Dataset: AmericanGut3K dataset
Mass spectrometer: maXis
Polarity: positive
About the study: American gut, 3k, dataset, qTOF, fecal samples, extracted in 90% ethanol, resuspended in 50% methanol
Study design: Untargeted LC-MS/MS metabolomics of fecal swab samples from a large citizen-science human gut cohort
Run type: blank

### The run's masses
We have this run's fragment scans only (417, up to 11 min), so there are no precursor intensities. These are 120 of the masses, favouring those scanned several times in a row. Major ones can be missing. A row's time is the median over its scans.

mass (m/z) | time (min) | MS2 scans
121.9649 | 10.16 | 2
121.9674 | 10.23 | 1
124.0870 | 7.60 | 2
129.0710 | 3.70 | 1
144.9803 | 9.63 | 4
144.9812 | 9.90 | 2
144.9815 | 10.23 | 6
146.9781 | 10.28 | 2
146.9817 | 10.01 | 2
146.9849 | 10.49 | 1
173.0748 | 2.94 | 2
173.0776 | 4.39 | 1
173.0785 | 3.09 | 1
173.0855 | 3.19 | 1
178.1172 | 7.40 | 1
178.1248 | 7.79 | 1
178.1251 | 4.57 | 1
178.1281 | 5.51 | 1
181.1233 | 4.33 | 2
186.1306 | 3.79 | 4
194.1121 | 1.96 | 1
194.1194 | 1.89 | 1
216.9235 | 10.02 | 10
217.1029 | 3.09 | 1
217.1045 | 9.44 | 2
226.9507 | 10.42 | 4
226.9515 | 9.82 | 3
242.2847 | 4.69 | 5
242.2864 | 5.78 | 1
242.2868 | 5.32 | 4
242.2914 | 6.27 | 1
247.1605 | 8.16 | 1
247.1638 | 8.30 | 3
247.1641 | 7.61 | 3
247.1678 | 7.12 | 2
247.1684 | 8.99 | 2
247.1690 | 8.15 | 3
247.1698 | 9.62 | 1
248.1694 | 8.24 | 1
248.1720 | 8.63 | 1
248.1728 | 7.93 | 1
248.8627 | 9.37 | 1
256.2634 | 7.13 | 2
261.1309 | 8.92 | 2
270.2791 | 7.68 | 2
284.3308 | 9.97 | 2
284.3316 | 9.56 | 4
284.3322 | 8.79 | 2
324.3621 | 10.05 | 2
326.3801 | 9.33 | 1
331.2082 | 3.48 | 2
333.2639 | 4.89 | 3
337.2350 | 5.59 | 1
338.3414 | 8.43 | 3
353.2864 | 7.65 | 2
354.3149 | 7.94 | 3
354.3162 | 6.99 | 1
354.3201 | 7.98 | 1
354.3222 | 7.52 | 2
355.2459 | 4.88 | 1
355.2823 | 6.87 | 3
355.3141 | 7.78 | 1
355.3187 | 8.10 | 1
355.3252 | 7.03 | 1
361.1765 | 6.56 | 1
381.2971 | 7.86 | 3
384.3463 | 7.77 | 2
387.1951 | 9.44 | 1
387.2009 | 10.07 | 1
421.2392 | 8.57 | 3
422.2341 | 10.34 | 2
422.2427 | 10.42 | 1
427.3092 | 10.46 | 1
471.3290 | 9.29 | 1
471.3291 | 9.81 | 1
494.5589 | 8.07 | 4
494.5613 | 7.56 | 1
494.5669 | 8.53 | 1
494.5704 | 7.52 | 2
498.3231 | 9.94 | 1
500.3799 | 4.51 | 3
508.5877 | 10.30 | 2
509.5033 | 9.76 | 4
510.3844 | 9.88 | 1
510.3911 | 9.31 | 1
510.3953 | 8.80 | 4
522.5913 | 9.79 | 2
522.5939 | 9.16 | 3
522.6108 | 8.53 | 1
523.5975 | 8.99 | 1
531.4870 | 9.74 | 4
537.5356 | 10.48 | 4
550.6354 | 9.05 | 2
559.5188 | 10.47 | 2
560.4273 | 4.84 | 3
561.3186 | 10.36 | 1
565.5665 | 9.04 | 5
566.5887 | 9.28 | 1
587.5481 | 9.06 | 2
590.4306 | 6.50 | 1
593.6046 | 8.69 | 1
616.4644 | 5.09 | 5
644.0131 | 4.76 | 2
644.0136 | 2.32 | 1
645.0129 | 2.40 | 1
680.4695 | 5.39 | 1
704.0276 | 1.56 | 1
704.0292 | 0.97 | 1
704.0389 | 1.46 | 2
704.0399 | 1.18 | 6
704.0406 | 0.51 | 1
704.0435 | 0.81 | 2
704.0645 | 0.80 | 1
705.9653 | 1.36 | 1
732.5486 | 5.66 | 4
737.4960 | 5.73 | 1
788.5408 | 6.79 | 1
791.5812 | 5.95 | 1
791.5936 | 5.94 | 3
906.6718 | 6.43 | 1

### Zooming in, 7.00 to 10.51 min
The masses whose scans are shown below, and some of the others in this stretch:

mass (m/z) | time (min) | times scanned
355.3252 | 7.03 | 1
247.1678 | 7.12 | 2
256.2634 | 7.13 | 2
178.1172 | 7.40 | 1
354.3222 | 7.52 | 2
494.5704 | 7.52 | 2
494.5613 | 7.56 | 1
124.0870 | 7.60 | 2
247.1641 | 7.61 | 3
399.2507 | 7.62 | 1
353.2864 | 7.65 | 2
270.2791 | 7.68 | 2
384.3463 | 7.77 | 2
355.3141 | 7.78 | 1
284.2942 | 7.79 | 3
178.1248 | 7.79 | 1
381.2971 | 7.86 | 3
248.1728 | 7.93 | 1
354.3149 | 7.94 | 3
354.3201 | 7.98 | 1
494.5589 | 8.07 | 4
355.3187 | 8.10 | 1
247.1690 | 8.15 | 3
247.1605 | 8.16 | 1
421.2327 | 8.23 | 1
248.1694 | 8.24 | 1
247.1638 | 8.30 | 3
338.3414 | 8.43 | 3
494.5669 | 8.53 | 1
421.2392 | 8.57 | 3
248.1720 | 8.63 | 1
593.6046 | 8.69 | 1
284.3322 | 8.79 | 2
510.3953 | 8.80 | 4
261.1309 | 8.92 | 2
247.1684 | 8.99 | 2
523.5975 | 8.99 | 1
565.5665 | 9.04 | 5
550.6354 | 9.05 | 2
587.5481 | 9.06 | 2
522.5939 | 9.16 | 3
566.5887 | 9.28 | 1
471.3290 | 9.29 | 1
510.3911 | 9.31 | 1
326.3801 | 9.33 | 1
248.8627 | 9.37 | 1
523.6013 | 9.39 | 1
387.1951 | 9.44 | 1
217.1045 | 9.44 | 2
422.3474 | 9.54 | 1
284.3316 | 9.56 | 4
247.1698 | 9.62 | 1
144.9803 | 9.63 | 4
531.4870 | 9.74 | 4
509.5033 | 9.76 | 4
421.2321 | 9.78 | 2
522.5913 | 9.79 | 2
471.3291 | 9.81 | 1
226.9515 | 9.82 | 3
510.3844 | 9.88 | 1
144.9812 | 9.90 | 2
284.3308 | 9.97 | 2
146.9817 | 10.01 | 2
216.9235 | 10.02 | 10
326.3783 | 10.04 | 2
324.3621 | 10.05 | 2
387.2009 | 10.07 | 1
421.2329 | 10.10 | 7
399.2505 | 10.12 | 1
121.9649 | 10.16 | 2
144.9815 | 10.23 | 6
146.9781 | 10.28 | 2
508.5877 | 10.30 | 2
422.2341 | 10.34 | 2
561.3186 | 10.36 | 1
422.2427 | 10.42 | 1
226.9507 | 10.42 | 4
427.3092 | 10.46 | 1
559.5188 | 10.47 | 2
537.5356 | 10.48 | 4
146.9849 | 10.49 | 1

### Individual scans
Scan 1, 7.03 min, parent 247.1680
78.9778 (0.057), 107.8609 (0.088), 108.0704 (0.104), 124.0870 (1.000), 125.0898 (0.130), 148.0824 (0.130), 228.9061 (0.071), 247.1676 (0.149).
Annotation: Tentative composition C12H19N6+. A better scan would help confirm this. (p = 0.79).
Fragment ions:
m/z 124.0870 C6H10N3+ loss of C6H9N3
m/z 247.1676 precursor

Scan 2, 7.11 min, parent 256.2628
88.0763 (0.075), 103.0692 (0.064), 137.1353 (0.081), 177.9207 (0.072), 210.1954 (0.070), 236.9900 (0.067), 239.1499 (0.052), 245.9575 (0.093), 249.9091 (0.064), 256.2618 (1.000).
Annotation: Tentative composition C16H34NO+.

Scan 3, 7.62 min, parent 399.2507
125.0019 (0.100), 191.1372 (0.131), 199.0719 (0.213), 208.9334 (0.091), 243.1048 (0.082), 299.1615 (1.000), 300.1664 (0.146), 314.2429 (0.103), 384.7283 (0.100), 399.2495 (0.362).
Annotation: [M+H]+ of C18H39O7P; a weak lead is Tri(butoxyethyl)phosphate, CCCCOCCOP(=O)(OCCOCCCC)OCCOCCCC or something close to it. (p = 0.60).
Possible structures for C18H39O7P [M+H]+ (probability):
Tri(butoxyethyl)phosphate, CCCCOCCOP(=O)(OCCOCCCC)OCCOCCCC, p=0.59
tris[1-(2-methylpropoxy)ethyl] phosphate, CC(C)COC(C)OP(=O)(OC(C)OCC(C)C)OC(C)OCC(C)C, p=0.08
not listed, p=0.33
Fragment ions:
m/z 199.0719 C6H16O5P+
m/z 299.1615 C12H28O6P+ loss of C6H12O
m/z 399.2495 precursor

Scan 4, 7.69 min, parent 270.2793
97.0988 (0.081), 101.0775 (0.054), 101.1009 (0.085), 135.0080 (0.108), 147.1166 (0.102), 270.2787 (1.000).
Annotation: Ion formula C17H36NO+; adduct and structure open. A better scan would help confirm this.

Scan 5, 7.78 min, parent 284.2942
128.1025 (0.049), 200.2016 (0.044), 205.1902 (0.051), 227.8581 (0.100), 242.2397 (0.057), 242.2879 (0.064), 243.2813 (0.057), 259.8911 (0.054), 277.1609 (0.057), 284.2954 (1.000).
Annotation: Tentative composition C18H38NO+.

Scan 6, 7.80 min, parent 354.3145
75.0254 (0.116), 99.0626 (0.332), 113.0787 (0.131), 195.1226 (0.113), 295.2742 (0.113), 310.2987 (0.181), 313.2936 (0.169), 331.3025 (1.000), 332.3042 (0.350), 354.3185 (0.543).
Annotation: Formula: undetermined. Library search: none.

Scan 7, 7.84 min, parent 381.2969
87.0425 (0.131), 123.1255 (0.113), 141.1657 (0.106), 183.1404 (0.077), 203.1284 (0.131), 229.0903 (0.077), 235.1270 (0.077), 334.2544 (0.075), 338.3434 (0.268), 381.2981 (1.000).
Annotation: Tentative composition C21H42NaO4+. A better scan would help confirm this.

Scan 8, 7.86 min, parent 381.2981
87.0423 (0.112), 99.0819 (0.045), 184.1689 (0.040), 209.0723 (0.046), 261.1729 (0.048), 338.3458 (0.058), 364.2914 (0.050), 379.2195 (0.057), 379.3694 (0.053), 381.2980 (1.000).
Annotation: Tentative composition C21H42NaO4+. A better scan would help confirm this.

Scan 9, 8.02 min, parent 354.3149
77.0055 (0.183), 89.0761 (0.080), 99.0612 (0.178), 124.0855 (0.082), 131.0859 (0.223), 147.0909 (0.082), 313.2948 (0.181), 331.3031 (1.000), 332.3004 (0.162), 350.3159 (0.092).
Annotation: Small ions: 147.0909 C9H11N2+, 131.0859 C10H11+. Formula: undetermined. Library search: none.

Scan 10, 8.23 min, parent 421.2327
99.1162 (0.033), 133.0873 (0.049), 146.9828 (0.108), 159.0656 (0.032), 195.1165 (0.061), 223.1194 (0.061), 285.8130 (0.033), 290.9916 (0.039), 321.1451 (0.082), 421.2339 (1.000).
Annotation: Tentatively Tri(butoxyethyl)phosphate, CCCCOCCOP(=O)(OCCOCCCC)OCCOCCCC (C18H39O7P, [M+Na]+).

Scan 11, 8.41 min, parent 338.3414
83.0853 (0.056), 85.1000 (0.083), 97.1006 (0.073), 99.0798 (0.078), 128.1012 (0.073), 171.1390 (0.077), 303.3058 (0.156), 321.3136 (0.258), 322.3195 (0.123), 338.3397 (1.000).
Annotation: Likely the lipid FA 22:1 amide (C22H43NO, [M+H]+). (p = 0.75).
Fragment ions:
m/z 83.0853 C6H11+
m/z 85.1000 C6H13+
m/z 97.1006 C7H13+
m/z 99.0798 C6H11O+
m/z 303.3058 C22H39+ loss of H2O + NH3
m/z 321.3136 C22H41O+ loss of NH3
m/z 338.3397 precursor

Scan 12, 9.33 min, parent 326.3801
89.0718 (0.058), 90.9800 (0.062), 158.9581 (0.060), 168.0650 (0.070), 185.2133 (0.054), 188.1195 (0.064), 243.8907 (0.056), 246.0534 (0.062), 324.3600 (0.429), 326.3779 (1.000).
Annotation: Tentative composition C22H48N+. A better scan would help confirm this.

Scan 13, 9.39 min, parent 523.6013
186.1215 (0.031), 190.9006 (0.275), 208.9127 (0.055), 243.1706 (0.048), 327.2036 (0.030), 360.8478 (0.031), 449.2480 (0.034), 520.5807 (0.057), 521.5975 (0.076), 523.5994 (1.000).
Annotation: Formula: undetermined. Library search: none.

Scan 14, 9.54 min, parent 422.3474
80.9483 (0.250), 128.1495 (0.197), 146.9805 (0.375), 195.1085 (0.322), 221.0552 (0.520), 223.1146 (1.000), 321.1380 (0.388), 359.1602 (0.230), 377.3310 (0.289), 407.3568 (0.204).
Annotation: Tentative composition C22H48NO6+. The call may need more than this one scan.

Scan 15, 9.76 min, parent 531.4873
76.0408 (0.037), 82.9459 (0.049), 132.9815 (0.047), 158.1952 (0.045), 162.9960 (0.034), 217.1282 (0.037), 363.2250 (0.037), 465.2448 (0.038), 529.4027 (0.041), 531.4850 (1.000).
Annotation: Tentative composition C32H64N2NaO2+. Another ion of the same compound would help confirm this.

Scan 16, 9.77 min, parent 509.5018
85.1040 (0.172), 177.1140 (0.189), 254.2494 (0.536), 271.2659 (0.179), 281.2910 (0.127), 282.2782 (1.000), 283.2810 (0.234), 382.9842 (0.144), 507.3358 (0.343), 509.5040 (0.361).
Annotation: Tentative composition C32H65N2O2+. A better scan would help confirm this.

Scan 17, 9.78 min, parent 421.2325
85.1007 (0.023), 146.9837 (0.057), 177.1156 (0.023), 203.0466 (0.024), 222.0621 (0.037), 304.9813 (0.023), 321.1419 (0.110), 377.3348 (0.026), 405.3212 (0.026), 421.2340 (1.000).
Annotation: Tentatively Tri(butoxyethyl)phosphate, CCCCOCCOP(=O)(OCCOCCCC)OCCOCCCC (C18H39O7P, [M+Na]+).

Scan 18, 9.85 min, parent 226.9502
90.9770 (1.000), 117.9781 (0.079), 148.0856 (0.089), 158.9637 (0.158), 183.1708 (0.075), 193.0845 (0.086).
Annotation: Likely salt cluster ion. A better scan would help confirm this. (p = 0.94)

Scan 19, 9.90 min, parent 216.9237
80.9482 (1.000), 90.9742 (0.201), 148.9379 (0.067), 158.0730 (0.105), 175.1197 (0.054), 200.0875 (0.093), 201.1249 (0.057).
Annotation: Probably not a sample metabolite as such: salt cluster ion, C2O2ClF3Na3+. (p = 0.97)

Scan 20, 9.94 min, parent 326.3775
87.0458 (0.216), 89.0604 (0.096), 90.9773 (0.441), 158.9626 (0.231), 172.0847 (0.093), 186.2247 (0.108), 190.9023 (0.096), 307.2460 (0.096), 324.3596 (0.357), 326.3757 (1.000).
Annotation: Tentative composition C22H48N+.

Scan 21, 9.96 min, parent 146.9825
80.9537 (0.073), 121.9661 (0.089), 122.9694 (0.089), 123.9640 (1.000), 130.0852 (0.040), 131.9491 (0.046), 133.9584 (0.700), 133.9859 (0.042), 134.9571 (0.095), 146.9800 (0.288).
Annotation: Tentative composition C2H5NaO4P+. May be an in-source fragment. Much of the strong signal is not assigned to this ion.

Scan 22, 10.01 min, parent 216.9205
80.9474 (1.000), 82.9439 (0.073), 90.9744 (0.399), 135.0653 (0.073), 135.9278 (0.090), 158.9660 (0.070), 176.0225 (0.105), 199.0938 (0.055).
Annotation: Probably not a sample metabolite as such: salt cluster ion, C2O2ClF3Na3+. (p = 0.97)

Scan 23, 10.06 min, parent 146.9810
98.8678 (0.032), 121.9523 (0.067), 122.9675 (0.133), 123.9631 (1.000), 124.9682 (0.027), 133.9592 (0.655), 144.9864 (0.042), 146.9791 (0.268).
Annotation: Likely inorganic or metal-containing ion. May be an in-source fragment. (p = 0.80)

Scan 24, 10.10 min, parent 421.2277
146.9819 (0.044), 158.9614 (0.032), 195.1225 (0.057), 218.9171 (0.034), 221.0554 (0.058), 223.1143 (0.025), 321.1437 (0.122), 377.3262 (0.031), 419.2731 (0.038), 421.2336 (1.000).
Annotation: Formula: undetermined. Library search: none.

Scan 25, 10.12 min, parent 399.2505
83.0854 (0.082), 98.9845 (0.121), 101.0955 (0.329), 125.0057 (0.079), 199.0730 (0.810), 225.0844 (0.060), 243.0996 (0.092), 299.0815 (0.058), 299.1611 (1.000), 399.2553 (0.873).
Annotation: Small ions: 83.0854 C6H11+. Ranked ion formulas (unconfirmed): C18H40O7P+, score 0.43. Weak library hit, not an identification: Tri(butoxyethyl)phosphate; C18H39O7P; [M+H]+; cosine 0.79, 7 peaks.

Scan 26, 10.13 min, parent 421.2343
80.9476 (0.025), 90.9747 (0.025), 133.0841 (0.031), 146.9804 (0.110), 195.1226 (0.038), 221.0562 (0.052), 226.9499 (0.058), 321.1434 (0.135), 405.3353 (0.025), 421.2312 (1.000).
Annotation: Tentatively Tri(butoxyethyl)phosphate, CCCCOCCOP(=O)(OCCOCCCC)OCCOCCCC (C18H39O7P, [M+Na]+).

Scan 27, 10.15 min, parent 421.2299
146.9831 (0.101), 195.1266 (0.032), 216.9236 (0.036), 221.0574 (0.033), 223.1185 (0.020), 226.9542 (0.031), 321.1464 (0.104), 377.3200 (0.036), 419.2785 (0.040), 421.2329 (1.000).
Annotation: Tentative composition C18H39NaO7P+.

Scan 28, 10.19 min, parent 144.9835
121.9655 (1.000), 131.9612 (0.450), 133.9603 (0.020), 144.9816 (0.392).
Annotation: Likely inorganic or metal-containing ion. (p = 0.80)

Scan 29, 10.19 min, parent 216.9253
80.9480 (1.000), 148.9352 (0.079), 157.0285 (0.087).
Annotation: Likely inorganic or metal-containing ion. A better scan would help confirm this. (p = 0.68)

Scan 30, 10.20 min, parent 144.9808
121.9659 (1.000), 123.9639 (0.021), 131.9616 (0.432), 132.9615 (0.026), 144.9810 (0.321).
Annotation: Likely inorganic or metal-containing ion. (p = 0.80)

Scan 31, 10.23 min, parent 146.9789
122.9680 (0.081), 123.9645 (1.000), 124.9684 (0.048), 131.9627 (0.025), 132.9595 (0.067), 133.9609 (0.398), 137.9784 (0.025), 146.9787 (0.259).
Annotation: Likely inorganic or metal-containing ion. (p = 0.80)

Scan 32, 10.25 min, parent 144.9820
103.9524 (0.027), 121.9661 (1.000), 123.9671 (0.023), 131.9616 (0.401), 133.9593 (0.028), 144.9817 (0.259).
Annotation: Likely inorganic or metal-containing ion. (p = 0.80)

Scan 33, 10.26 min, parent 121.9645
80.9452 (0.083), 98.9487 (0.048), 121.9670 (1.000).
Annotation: Likely inorganic or metal-containing ion. A better scan would help confirm this. (p = 0.68)

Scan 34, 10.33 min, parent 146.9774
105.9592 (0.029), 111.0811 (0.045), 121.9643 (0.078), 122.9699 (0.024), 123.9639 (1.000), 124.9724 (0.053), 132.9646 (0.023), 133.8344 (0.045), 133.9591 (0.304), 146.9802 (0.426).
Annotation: Likely inorganic or metal-containing ion. (p = 0.80)

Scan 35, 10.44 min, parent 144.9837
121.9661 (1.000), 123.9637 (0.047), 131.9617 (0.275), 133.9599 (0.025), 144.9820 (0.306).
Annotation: Tentative composition C5H2N2NaS+. A better scan would help confirm this. Much of the strong signal is not assigned to this ion.

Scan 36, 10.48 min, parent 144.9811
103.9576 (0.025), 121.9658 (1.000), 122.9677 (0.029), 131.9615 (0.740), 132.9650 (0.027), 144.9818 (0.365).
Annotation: Likely inorganic or metal-containing ion. (p = 0.80)

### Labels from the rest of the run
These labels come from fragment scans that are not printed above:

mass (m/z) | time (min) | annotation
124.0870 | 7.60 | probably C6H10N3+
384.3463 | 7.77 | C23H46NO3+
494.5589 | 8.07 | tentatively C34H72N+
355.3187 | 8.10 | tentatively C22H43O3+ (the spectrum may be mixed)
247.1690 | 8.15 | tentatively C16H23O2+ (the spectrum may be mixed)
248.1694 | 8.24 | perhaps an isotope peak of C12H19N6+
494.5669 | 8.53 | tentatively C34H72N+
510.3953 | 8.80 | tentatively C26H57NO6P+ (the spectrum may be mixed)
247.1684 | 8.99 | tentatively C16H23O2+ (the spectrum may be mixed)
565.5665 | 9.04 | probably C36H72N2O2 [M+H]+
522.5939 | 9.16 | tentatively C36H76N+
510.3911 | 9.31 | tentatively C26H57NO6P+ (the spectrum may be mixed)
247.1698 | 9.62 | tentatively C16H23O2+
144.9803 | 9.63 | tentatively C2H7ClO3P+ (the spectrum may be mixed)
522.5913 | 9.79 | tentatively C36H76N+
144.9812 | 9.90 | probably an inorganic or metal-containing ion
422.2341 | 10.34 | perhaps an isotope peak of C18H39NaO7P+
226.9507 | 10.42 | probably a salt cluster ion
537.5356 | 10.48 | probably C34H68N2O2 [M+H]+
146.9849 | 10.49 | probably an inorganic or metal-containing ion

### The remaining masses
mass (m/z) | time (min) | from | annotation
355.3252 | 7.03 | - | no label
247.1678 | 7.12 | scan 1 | tentatively C12H19N6+
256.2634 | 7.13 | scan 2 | tentatively C16H34NO+
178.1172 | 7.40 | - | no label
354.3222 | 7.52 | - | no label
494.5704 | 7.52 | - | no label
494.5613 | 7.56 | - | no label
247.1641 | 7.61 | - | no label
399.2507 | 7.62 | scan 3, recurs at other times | tentatively Tri(butoxyethyl)phosphate or an isomer, C18H39O7P [M+H]+, usually a lab contaminant (perhaps background, or a peak's tail)
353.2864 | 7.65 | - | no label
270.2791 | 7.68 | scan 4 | probably C17H36NO+
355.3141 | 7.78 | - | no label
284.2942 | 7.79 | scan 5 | tentatively C18H38NO+
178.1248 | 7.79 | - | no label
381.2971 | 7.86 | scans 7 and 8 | tentatively C21H42NaO4+
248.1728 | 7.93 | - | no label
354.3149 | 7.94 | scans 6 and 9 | no label
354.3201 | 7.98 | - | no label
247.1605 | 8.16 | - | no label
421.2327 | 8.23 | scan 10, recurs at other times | tentatively Tri(butoxyethyl)phosphate, C18H39O7P [M+Na]+, usually a lab contaminant (perhaps background, or a peak's tail)
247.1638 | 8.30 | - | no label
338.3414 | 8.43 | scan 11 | likely FA 22:1 amide, C22H43NO [M+H]+, usually a lab contaminant
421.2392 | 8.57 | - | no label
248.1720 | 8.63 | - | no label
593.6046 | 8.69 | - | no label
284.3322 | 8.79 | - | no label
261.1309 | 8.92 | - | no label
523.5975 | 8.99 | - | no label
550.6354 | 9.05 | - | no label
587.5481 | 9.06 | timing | probably [M+Na]+ of the molecule that gives 565.5665 (C36H72N2O2)
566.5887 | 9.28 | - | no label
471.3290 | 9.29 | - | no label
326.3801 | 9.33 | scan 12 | tentatively C22H48N+
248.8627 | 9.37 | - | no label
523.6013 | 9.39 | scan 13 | no label
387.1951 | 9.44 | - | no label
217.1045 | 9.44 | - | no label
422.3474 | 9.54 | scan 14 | tentatively C22H48NO6+
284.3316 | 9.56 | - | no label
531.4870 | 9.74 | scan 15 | tentatively C32H64N2NaO2+
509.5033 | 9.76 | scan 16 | tentatively C32H65N2O2+
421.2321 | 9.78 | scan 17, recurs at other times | tentatively Tri(butoxyethyl)phosphate, C18H39O7P [M+Na]+, usually a lab contaminant (perhaps background, or a peak's tail)
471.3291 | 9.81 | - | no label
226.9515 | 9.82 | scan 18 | probably a salt cluster ion
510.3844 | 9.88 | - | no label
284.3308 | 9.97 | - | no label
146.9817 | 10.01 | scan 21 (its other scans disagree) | tentatively C2H5NaO4P+ (the spectrum may be mixed)
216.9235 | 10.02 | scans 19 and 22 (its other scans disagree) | probably a salt cluster ion
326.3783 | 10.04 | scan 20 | tentatively C22H48N+
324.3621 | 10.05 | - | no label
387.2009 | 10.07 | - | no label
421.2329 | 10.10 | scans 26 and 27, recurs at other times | tentatively Tri(butoxyethyl)phosphate, C18H39O7P [M+Na]+, usually a lab contaminant (perhaps background, or a peak's tail)
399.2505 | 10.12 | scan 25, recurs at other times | no label (perhaps background, or a peak's tail)
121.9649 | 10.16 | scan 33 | probably an inorganic or metal-containing ion
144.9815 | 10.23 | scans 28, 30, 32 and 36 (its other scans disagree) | probably an inorganic or metal-containing ion
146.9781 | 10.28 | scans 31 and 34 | probably an inorganic or metal-containing ion
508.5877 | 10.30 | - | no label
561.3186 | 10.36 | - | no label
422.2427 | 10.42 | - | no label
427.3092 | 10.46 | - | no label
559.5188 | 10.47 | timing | probably [M+Na]+ of the molecule that gives 537.5356 (C34H68N2O2)

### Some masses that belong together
- At 9.04 min, 2 masses probably come from one molecule, C36H72N2O2: 565.5665 [M+H]+ and 587.5481 [M+Na]+.
- At 10.48 min, 2 masses probably come from one molecule, C34H68N2O2: 537.5356 [M+H]+ and 559.5188 [M+Na]+.